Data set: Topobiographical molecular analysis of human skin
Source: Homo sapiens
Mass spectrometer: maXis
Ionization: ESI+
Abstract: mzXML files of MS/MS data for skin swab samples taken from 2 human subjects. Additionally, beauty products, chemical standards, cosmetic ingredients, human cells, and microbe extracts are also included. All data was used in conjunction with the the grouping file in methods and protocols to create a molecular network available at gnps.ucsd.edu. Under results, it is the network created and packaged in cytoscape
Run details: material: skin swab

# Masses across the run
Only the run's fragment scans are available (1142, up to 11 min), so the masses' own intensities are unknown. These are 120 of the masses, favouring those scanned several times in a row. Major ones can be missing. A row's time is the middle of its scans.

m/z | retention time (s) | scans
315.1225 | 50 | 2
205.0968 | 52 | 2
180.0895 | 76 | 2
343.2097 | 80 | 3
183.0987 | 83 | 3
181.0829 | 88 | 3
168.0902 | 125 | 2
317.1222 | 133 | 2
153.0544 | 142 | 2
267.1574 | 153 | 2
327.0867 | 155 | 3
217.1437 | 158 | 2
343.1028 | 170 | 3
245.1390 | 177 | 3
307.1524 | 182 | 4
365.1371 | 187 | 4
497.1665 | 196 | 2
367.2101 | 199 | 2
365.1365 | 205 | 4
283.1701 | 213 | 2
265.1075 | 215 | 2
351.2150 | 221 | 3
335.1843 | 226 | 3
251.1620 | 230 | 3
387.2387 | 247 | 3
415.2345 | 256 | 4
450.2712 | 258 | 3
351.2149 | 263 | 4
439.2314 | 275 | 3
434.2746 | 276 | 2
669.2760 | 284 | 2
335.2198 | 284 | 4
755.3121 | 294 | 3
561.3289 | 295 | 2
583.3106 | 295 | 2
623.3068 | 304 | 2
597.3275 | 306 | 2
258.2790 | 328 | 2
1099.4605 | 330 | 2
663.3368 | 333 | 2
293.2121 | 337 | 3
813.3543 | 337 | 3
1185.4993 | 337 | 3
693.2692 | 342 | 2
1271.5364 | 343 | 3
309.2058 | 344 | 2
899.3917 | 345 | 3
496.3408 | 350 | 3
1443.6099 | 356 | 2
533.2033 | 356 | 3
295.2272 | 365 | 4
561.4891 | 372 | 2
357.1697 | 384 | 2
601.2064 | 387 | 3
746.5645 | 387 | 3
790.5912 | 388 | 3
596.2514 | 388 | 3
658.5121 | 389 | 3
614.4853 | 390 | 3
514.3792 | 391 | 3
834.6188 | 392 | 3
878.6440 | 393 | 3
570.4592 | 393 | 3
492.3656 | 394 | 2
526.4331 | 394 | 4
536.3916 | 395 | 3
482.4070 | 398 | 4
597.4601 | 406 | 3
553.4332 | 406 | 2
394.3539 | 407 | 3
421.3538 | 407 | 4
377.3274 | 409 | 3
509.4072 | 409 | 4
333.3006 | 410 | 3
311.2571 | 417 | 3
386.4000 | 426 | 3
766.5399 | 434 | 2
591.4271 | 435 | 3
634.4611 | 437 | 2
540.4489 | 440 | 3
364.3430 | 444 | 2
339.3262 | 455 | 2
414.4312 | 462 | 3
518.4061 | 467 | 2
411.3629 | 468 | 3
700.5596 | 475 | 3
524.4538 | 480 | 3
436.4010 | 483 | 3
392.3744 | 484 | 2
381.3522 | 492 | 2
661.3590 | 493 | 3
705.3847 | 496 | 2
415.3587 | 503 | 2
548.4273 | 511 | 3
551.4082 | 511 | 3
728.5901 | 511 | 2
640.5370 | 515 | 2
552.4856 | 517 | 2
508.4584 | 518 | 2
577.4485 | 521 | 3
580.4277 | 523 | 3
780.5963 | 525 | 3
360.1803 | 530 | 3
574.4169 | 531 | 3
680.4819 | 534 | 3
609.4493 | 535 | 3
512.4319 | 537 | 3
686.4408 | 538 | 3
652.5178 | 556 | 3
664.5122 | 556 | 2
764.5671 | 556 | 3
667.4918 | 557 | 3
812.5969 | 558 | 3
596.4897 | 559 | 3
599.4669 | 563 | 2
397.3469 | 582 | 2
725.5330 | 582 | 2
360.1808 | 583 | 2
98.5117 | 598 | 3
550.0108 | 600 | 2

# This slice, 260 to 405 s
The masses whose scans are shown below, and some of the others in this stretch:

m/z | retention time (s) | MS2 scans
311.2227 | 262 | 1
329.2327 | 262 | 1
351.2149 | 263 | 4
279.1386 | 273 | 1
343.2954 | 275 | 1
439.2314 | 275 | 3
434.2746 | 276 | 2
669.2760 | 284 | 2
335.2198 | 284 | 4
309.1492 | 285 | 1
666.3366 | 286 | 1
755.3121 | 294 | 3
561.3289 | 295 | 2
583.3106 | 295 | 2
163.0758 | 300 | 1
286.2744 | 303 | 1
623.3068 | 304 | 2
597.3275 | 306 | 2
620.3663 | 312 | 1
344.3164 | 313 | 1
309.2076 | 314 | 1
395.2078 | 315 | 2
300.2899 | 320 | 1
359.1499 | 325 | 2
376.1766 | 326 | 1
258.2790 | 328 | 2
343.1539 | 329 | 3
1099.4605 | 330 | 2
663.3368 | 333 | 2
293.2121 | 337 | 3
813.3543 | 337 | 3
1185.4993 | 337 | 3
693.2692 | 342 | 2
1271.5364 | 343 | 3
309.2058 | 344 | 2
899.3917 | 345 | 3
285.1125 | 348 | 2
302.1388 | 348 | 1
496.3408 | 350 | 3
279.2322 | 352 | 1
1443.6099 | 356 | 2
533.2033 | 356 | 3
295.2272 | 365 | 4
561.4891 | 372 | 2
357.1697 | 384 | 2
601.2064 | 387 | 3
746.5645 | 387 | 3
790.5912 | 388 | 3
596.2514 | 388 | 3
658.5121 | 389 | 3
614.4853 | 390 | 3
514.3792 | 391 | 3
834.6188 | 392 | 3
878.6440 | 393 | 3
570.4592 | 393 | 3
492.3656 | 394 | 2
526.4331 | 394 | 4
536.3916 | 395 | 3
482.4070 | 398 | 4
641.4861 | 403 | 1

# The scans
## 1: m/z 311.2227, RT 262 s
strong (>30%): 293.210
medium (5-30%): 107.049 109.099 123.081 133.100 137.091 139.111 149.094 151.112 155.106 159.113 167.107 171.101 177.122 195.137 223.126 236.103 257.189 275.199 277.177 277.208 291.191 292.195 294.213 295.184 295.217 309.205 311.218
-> Composition C18H31O4+; not identified further.
Peak assignments:
311.218 = C18H31O4+ precursor
293.210 = C18H29O3+ (H2O lost)
277.177 = C17H25O3+
275.199 = C18H27O2+ (2 H2O lost)
257.189 = C18H25O+ (3 H2O lost)
195.137 = C12H19O2+
171.101 = C9H15O3+
167.107 = C10H15O2+
155.106 = C9H15O2+
151.112 = C10H15O+
149.094 = C10H13O+
139.111 = C9H15O+
133.100 = C10H13+
123.081 = C8H11O+
109.099 = C8H13+
107.049 = C7H7O+

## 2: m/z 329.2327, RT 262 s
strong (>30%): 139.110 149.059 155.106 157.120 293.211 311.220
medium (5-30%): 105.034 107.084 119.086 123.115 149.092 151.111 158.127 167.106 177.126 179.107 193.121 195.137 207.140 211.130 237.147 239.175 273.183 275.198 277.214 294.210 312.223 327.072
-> Composition C18H33O5+; not identified further.
Peak assignments:
311.220 = C18H31O4+ (H2O lost)
293.211 = C18H29O3+ (2 H2O lost)
275.198 = C18H27O2+ (3 H2O lost)
211.130 = C12H19O3+
195.137 = C12H19O2+
179.107 = C11H15O2+
177.126 = C12H17O+
167.106 = C10H15O2+
157.120 = C9H17O2+
155.106 = C9H15O2+
151.111 = C10H15O+
149.059 = C9H9O2+
139.110 = C9H15O+
123.115 = C9H15+
119.086 = C9H11+
107.084 = C8H11+
105.034 = C7H5O+

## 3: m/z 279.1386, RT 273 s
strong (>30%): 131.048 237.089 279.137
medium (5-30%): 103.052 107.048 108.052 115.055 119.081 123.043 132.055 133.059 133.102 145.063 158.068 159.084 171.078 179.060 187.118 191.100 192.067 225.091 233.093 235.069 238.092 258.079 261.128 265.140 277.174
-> Tentative composition C19H19O2+.
Peak assignments:
279.137 = C19H19O2+ precursor
261.128 = C19H17O+ (H2O lost)
237.089 = C16H13O2+ (C3H6 lost)
233.093 = C17H13O+ (C2H6O lost)
225.091 = C15H13O2+ (C4H6 lost)
171.078 = C12H11O+
145.063 = C10H9O+
133.102 = C10H13+
131.048 = C9H7O+
123.043 = C7H7O2+
115.055 = C9H7+
107.048 = C7H7O+
103.052 = C8H7+

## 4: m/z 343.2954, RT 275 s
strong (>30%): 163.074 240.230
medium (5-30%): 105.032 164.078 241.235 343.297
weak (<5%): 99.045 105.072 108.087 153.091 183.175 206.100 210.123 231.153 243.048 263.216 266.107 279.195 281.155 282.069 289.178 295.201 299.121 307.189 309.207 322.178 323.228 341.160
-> Composition C19H39N2O3+; not identified further. Likely class: Carboxylic acids and derivatives.
Peak assignments:
343.297 = C19H39N2O3+ precursor
240.230 = C15H30NO+
163.074 = C10H11O2+
105.032 = C7H5O+

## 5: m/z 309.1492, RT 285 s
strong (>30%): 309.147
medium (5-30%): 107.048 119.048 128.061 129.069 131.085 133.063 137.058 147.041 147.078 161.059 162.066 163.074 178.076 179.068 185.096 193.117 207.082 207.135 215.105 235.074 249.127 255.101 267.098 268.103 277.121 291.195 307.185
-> Composition C20H21O3+; not identified further.
Peak assignments:
309.147 = C20H21O3+ precursor
277.121 = C19H17O2+ (CH4O lost)
267.098 = C17H15O3+ (C3H6 lost)
255.101 = C16H15O3+ (C4H6 lost)
249.127 = C18H17O+ (C2H4O2 lost)
235.074 = C16H11O2+ (C4H10O lost)
215.105 = C14H15O2+ (C6H6O lost)
185.096 = C13H13O+
179.068 = C10H11O3+
163.074 = C10H11O2+
161.059 = C10H9O2+
147.078 = C10H11O+
147.041 = C9H7O2+
137.058 = C8H9O2+
133.063 = C9H9O+
131.085 = C10H11+
129.069 = C10H9+
119.048 = C8H7O+
107.048 = C7H7O+

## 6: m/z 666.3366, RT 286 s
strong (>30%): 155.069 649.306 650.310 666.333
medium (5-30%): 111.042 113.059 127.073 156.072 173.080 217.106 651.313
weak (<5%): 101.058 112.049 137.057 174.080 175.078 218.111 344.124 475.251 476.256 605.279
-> Ion C30H52NO15+, likely [M+NH4]+ of C30H48O15; structure open. Likely class: Carboxylic acids and derivatives.
Peak assignments:
666.333 = C30H52NO15+ precursor
649.306 = C30H49O15+ (NH3 lost)
217.106 = C10H17O5+
173.080 = C8H13O4+
155.069 = C8H11O3+
127.073 = C7H11O2+
113.059 = C6H9O2+
111.042 = C6H7O2+
Ranked candidates for C30H48O15 [M+NH4]+:
O=C1CCCCC(=O)OCCOCCOC(=O)CCCCC(=O)OCCOCCOC(=O)CCCCC(=O)OCCOCCO1 (in silico) 21%
something else 79%

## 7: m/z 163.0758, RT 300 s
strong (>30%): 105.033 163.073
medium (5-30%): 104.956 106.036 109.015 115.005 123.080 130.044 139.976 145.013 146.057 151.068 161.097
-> Tentative composition C10H11O2+. A better scan would help confirm this.
Peak assignments:
163.073 = C10H11O2+ precursor
105.033 = C7H5O+ (C3H6O lost)
Ranked candidates:
Allyl benzoate, C=CCOC(=O)c1ccccc1 as [M+H]+ 30%
Benzoylacetone, CC(=O)CC(=O)c1ccccc1 as [M+H]+ 9%
3-hydroxypropyl benzoate, O=C(OCCCO)c1ccccc1 as [M+H-H2O]+ 5%
something else 56%

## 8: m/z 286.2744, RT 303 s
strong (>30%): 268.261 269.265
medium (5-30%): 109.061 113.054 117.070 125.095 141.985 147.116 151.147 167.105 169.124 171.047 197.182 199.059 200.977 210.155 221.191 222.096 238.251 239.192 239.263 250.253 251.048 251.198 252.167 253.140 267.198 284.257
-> Composition C17H36NO2+; not identified further.
Peak assignments:
268.261 = C17H34NO+ (H2O lost)
250.253 = C17H32N+ (2 H2O lost)
238.251 = C16H32N+ (CH4O2 lost)
151.147 = C11H19+
147.116 = C11H15+
125.095 = C8H13O+

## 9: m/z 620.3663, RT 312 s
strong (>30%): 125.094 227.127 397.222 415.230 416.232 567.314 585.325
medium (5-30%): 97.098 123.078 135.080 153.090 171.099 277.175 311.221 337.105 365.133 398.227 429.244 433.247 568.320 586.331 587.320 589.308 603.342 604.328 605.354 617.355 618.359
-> Composition C30H54NO12+; not identified further.
Peak assignments:
604.328 = C29H50NO12+ (CH4 lost)
585.325 = C30H49O11+ (H2O + NH3 lost)
567.314 = C30H47O10+ (2 H2O + NH3 lost)
429.244 = C22H37O8+
415.230 = C21H35O8+
397.222 = C21H33O7+
337.105 = C20H17O5+
311.221 = C18H31O4+
277.175 = C17H25O3+
227.127 = C12H19O4+
171.099 = C9H15O3+
153.090 = C9H13O2+
135.080 = C9H11O+
125.094 = C8H13O+

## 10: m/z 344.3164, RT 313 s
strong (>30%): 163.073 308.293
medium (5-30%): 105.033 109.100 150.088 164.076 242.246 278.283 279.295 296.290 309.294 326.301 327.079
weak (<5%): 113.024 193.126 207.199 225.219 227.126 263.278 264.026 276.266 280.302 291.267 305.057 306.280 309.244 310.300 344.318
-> Ion C20H42NO3+, likely [M+H]+ of C20H41NO3; structure open.
Peak assignments:
344.318 = C20H42NO3+ precursor
326.301 = C20H40NO2+ (H2O lost)
308.293 = C20H38NO+ (2 H2O lost)
296.290 = C19H38NO+ (CH4O2 lost)
278.283 = C19H36N+
242.246 = C15H32NO+
225.219 = C15H29O+
109.100 = C8H13+

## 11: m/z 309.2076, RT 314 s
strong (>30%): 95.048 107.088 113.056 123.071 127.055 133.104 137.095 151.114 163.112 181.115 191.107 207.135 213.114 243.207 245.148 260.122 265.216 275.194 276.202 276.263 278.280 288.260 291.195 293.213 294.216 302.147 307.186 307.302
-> Tentative composition C18H29O4+. A better scan would help confirm this.

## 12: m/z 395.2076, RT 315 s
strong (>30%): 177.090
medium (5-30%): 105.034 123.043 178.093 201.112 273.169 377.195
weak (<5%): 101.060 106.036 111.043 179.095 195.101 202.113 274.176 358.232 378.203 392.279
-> Tentative composition C21H31O7+.
Peak assignments:
377.195 = C21H29O6+ (H2O lost)
273.169 = C14H25O5+
201.112 = C10H17O4+
177.090 = C11H13O2+
123.043 = C7H7O2+
105.034 = C7H5O+

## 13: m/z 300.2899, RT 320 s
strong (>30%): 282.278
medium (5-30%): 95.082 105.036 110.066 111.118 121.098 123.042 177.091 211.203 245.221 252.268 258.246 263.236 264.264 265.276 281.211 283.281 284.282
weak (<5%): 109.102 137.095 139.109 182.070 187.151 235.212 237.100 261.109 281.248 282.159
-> Composition C18H38NO2+; not identified further.
Peak assignments:
282.278 = C18H36NO+ (H2O lost)
252.268 = C17H34N+ (CH4O2 lost)
211.203 = C14H27O+ (C4H11NO lost)
139.109 = C9H15O+
137.095 = C9H13O+
111.118 = C8H15+
109.102 = C8H13+

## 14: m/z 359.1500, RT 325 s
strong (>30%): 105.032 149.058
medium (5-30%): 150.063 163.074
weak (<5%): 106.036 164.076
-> Likely Triethylene glycol dibenzoate, O=C(OCCOCCOCCOC(=O)c1ccccc1)c1ccccc1 (C20H22O6, [M+H]+).
Peak assignments:
163.074 = C10H11O2+
149.058 = C9H9O2+
105.032 = C7H5O+ benzoyl
Ranked candidates for C20H22O6 [M+H]+:
Triethylene glycol dibenzoate, O=C(OCCOCCOCCOC(=O)c1ccccc1)c1ccccc1 86%
something else 14%

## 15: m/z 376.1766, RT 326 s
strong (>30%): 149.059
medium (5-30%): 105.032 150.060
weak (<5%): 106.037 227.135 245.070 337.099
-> Comes out with scan 14, and together they fit one molecule, C20H22O6, as [M+H]+ there and [M+NH4]+ here. C20H22O6, seen as [M+NH4]+; assigned to Triethylene glycol dibenzoate, O=C(OCCOCCOCCOC(=O)c1ccccc1)c1ccccc1. Likely class: Benzene and substituted derivatives.
Peak assignments:
149.059 = C9H9O2+
105.032 = C7H5O+ benzoyl
Ranked candidates for C20H22O6 [M+NH4]+:
Triethylene glycol dibenzoate, O=C(OCCOCCOCCOC(=O)c1ccccc1)c1ccccc1 93%
something else 7%

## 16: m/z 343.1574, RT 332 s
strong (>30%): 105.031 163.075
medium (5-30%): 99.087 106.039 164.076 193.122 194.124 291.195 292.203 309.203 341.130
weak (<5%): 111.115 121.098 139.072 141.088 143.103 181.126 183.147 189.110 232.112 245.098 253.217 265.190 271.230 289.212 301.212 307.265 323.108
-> Likely Di(propylene glycol) dibenzoate, CC(COCC(C)OC(=O)c1ccccc1)OC(=O)c1ccccc1 or a close isomer (C20H22O5, [M+H]+).
Peak assignments:
193.122 = C12H17O2+
189.110 = C9H17O4+
163.075 = C10H11O2+
105.031 = C7H5O+
Ranked candidates for C20H22O5 [M+H]+:
Di(propylene glycol) dibenzoate, CC(COCC(C)OC(=O)c1ccccc1)OC(=O)c1ccccc1 43%
2-(2-benzoyloxypropoxy)propyl benzoate, CC(COC(=O)c1ccccc1)OCC(C)OC(=O)c1ccccc1 5%
3-(3-benzoyloxypropoxy)propyl benzoate, O=C(OCCCOCCCOC(=O)c1ccccc1)c1ccccc1 3%
something else 49%

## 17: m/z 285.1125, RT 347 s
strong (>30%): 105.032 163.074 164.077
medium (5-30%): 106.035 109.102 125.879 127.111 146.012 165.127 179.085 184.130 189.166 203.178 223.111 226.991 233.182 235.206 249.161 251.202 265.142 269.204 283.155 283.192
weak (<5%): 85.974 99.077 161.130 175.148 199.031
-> Ion C17H17O4+, likely [M+H]+ of C17H16O4; structure open. Likely class: Benzene and substituted derivatives.
Peak assignments:
223.111 = C16H15O+ (CH2O3 lost)
179.085 = C14H11+
163.074 = C10H11O2+
105.032 = C7H5O+
Ranked candidates for C17H16O4 [M+H]+:
CC(COC(=O)c1ccccc1)OC(=O)c1ccccc1 49%
3-benzoyloxypropyl benzoate, O=C(OCCCOC(=O)c1ccccc1)c1ccccc1 14%
something else 37%

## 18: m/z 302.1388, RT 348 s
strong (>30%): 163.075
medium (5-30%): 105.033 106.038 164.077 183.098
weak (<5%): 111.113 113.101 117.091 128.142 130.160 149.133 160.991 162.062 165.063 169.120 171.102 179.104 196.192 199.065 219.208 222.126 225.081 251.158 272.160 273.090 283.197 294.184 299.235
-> Appears at about the same time as scan 17, and together they fit one molecule, C17H16O4, as [M+H]+ there and [M+NH4]+ here. Likely CC(COC(=O)c1ccccc1)OC(=O)c1ccccc1 (C17H16O4, [M+NH4]+). Likely class: Benzene and substituted derivatives.
Peak assignments:
183.098 = C10H15O3+
163.075 = C10H11O2+
105.033 = C7H5O+ benzoyl
Ranked candidates for C17H16O4 [M+NH4]+:
CC(COC(=O)c1ccccc1)OC(=O)c1ccccc1 77%
something else 23%

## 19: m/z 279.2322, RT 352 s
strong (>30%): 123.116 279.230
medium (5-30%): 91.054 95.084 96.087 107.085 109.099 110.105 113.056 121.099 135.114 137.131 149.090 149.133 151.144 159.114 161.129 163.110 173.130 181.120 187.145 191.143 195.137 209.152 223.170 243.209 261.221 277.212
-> Composition C18H31O2+; not identified further.
Peak assignments:
279.230 = C18H31O2+ precursor
261.221 = C18H29O+ (H2O lost)
243.209 = C18H27+ (2 H2O lost)
223.170 = C14H23O2+ (C4H8 lost)
209.152 = C13H21O2+ (C5H10 lost)
195.137 = C12H19O2+ (C6H12 lost)
191.143 = C13H19O+ (C5H12O lost)
181.120 = C11H17O2+ (C7H14 lost)
163.110 = C11H15O+
149.133 = C11H17+
137.131 = C10H17+
135.114 = C10H15+
123.116 = C9H15+
121.099 = C9H13+
109.099 = C8H13+
107.085 = C8H11+
95.084 = C7H11+
91.054 = C7H7+

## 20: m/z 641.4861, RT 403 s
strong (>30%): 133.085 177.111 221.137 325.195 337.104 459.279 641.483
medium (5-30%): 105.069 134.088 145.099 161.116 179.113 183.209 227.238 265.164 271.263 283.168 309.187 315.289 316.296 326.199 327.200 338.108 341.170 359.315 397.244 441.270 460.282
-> Ion C33H69O11+, likely [M+H]+ of C33H68O11; structure open. Likely class: Organooxygen compounds.
Peak assignments:
641.483 = C33H69O11+ precursor
459.279 = C20H43O11+
441.270 = C20H41O10+
397.244 = C18H37O9+
359.315 = C21H43O4+
315.289 = C19H39O3+
283.168 = C19H23O2+
271.263 = C17H35O2+
265.164 = C12H25O6+
227.238 = C15H31O+
221.137 = C10H21O5+
183.209 = C13H27+
177.111 = C8H17O4+
161.116 = C8H17O3+
145.099 = C11H13+
133.085 = C6H13O3+
105.069 = C8H9+
Ranked candidates for C33H68O11 [M+H]+:
C13-Alcohol-10-ethoxylate, CCCCCCCCCCCCCOCCOCCOCCOCCOCCOCCOCCOCCOCCOCCO 23%
CC(C)CCCCCCCCCCOCCOCCOCCOCCOCCOCCOCCOCCOCCOCCO 7%
something else 70%

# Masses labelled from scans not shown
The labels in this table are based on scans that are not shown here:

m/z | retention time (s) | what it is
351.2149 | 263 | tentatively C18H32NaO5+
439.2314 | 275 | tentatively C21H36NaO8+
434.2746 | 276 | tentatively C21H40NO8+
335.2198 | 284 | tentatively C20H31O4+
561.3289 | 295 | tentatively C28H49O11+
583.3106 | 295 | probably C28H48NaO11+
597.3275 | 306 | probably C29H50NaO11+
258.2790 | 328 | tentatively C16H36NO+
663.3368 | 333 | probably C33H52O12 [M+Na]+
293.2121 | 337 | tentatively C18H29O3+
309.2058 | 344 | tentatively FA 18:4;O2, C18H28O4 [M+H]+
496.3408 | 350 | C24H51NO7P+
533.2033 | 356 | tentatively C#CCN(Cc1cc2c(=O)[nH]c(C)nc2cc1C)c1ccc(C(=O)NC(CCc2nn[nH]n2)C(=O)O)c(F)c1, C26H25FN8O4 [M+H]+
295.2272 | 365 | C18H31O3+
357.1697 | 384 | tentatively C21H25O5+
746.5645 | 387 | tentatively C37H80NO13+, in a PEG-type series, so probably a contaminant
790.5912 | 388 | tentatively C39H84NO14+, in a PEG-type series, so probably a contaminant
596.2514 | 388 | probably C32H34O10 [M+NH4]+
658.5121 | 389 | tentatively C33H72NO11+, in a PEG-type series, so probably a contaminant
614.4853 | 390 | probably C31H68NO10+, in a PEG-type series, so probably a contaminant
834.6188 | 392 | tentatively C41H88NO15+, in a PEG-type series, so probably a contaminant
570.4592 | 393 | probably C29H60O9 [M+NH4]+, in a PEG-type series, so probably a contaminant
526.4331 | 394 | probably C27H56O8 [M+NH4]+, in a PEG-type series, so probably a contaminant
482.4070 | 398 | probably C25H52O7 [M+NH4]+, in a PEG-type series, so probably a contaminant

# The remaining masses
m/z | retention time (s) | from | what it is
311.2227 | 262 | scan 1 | C18H31O4+
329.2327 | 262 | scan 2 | C18H33O5+
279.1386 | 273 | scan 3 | tentatively C19H19O2+
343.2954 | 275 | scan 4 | C19H39N2O3+
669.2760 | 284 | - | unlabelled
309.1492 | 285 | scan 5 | C20H21O3+
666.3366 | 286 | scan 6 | probably C30H48O15 [M+NH4]+
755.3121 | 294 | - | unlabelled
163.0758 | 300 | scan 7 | tentatively C10H11O2+
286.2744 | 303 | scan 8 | C17H36NO2+
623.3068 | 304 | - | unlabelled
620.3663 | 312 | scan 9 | C30H54NO12+
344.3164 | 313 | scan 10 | probably C20H41NO3 [M+H]+
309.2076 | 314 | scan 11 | tentatively C18H29O4+
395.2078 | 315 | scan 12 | tentatively C21H31O7+
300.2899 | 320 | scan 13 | C18H38NO2+
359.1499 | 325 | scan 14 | likely Triethylene glycol dibenzoate, C20H22O6 [M+H]+, usually a lab contaminant
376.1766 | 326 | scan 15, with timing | probably [M+NH4]+ of the molecule that gives 359.1499 (likely Triethylene glycol dibenzoate), usually a lab contaminant
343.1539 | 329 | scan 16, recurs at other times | likely Di(propylene glycol) dibenzoate or an isomer, C20H22O5 [M+H]+, usually a lab contaminant (perhaps background, or a peak's tail)
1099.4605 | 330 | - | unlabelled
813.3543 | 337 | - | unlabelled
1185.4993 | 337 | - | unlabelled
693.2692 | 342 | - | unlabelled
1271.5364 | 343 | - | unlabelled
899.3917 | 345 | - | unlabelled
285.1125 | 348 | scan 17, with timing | probably [M+H]+ of the molecule that gives 302.1388 (likely CC(COC(=O)c1ccccc1)OC(=O)c1ccccc1), usually a lab contaminant
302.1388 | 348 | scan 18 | likely CC(COC(=O)c1ccccc1)OC(=O)c1ccccc1, C17H16O4 [M+NH4]+, usually a lab contaminant
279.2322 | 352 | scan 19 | C18H31O2+
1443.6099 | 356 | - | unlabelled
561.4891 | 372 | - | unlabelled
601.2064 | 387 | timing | probably [M+Na]+ of the molecule that gives 596.2514 (C32H34O10)
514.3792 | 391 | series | likely an ethoxylated polymer, one of a series 44.026 Da apart in neutral mass
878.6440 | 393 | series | likely an ethoxylated polymer, one of a series 44.026 Da apart in neutral mass
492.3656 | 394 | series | likely an ethoxylated polymer, one of a series 44.026 Da apart in neutral mass
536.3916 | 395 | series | likely an ethoxylated polymer, one of a series 44.026 Da apart in neutral mass
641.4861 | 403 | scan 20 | probably C33H68O11 [M+H]+, in a PEG-type series, so probably a contaminant

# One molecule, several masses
- At 325 s, 2 masses probably come from one molecule, likely Triethylene glycol dibenzoate (C20H22O6), usually a lab contaminant: 359.1499 [M+H]+ and 376.1766 [M+NH4]+.
- At 348 s, 2 masses probably come from one molecule, likely CC(COC(=O)c1ccccc1)OC(=O)c1ccccc1 (C17H16O4), usually a lab contaminant: 302.1388 [M+NH4]+ and 285.1125 [M+H]+.
- At 388 s, 2 masses probably come from one molecule, C32H34O10: 596.2514 [M+NH4]+ and 601.2064 [M+Na]+.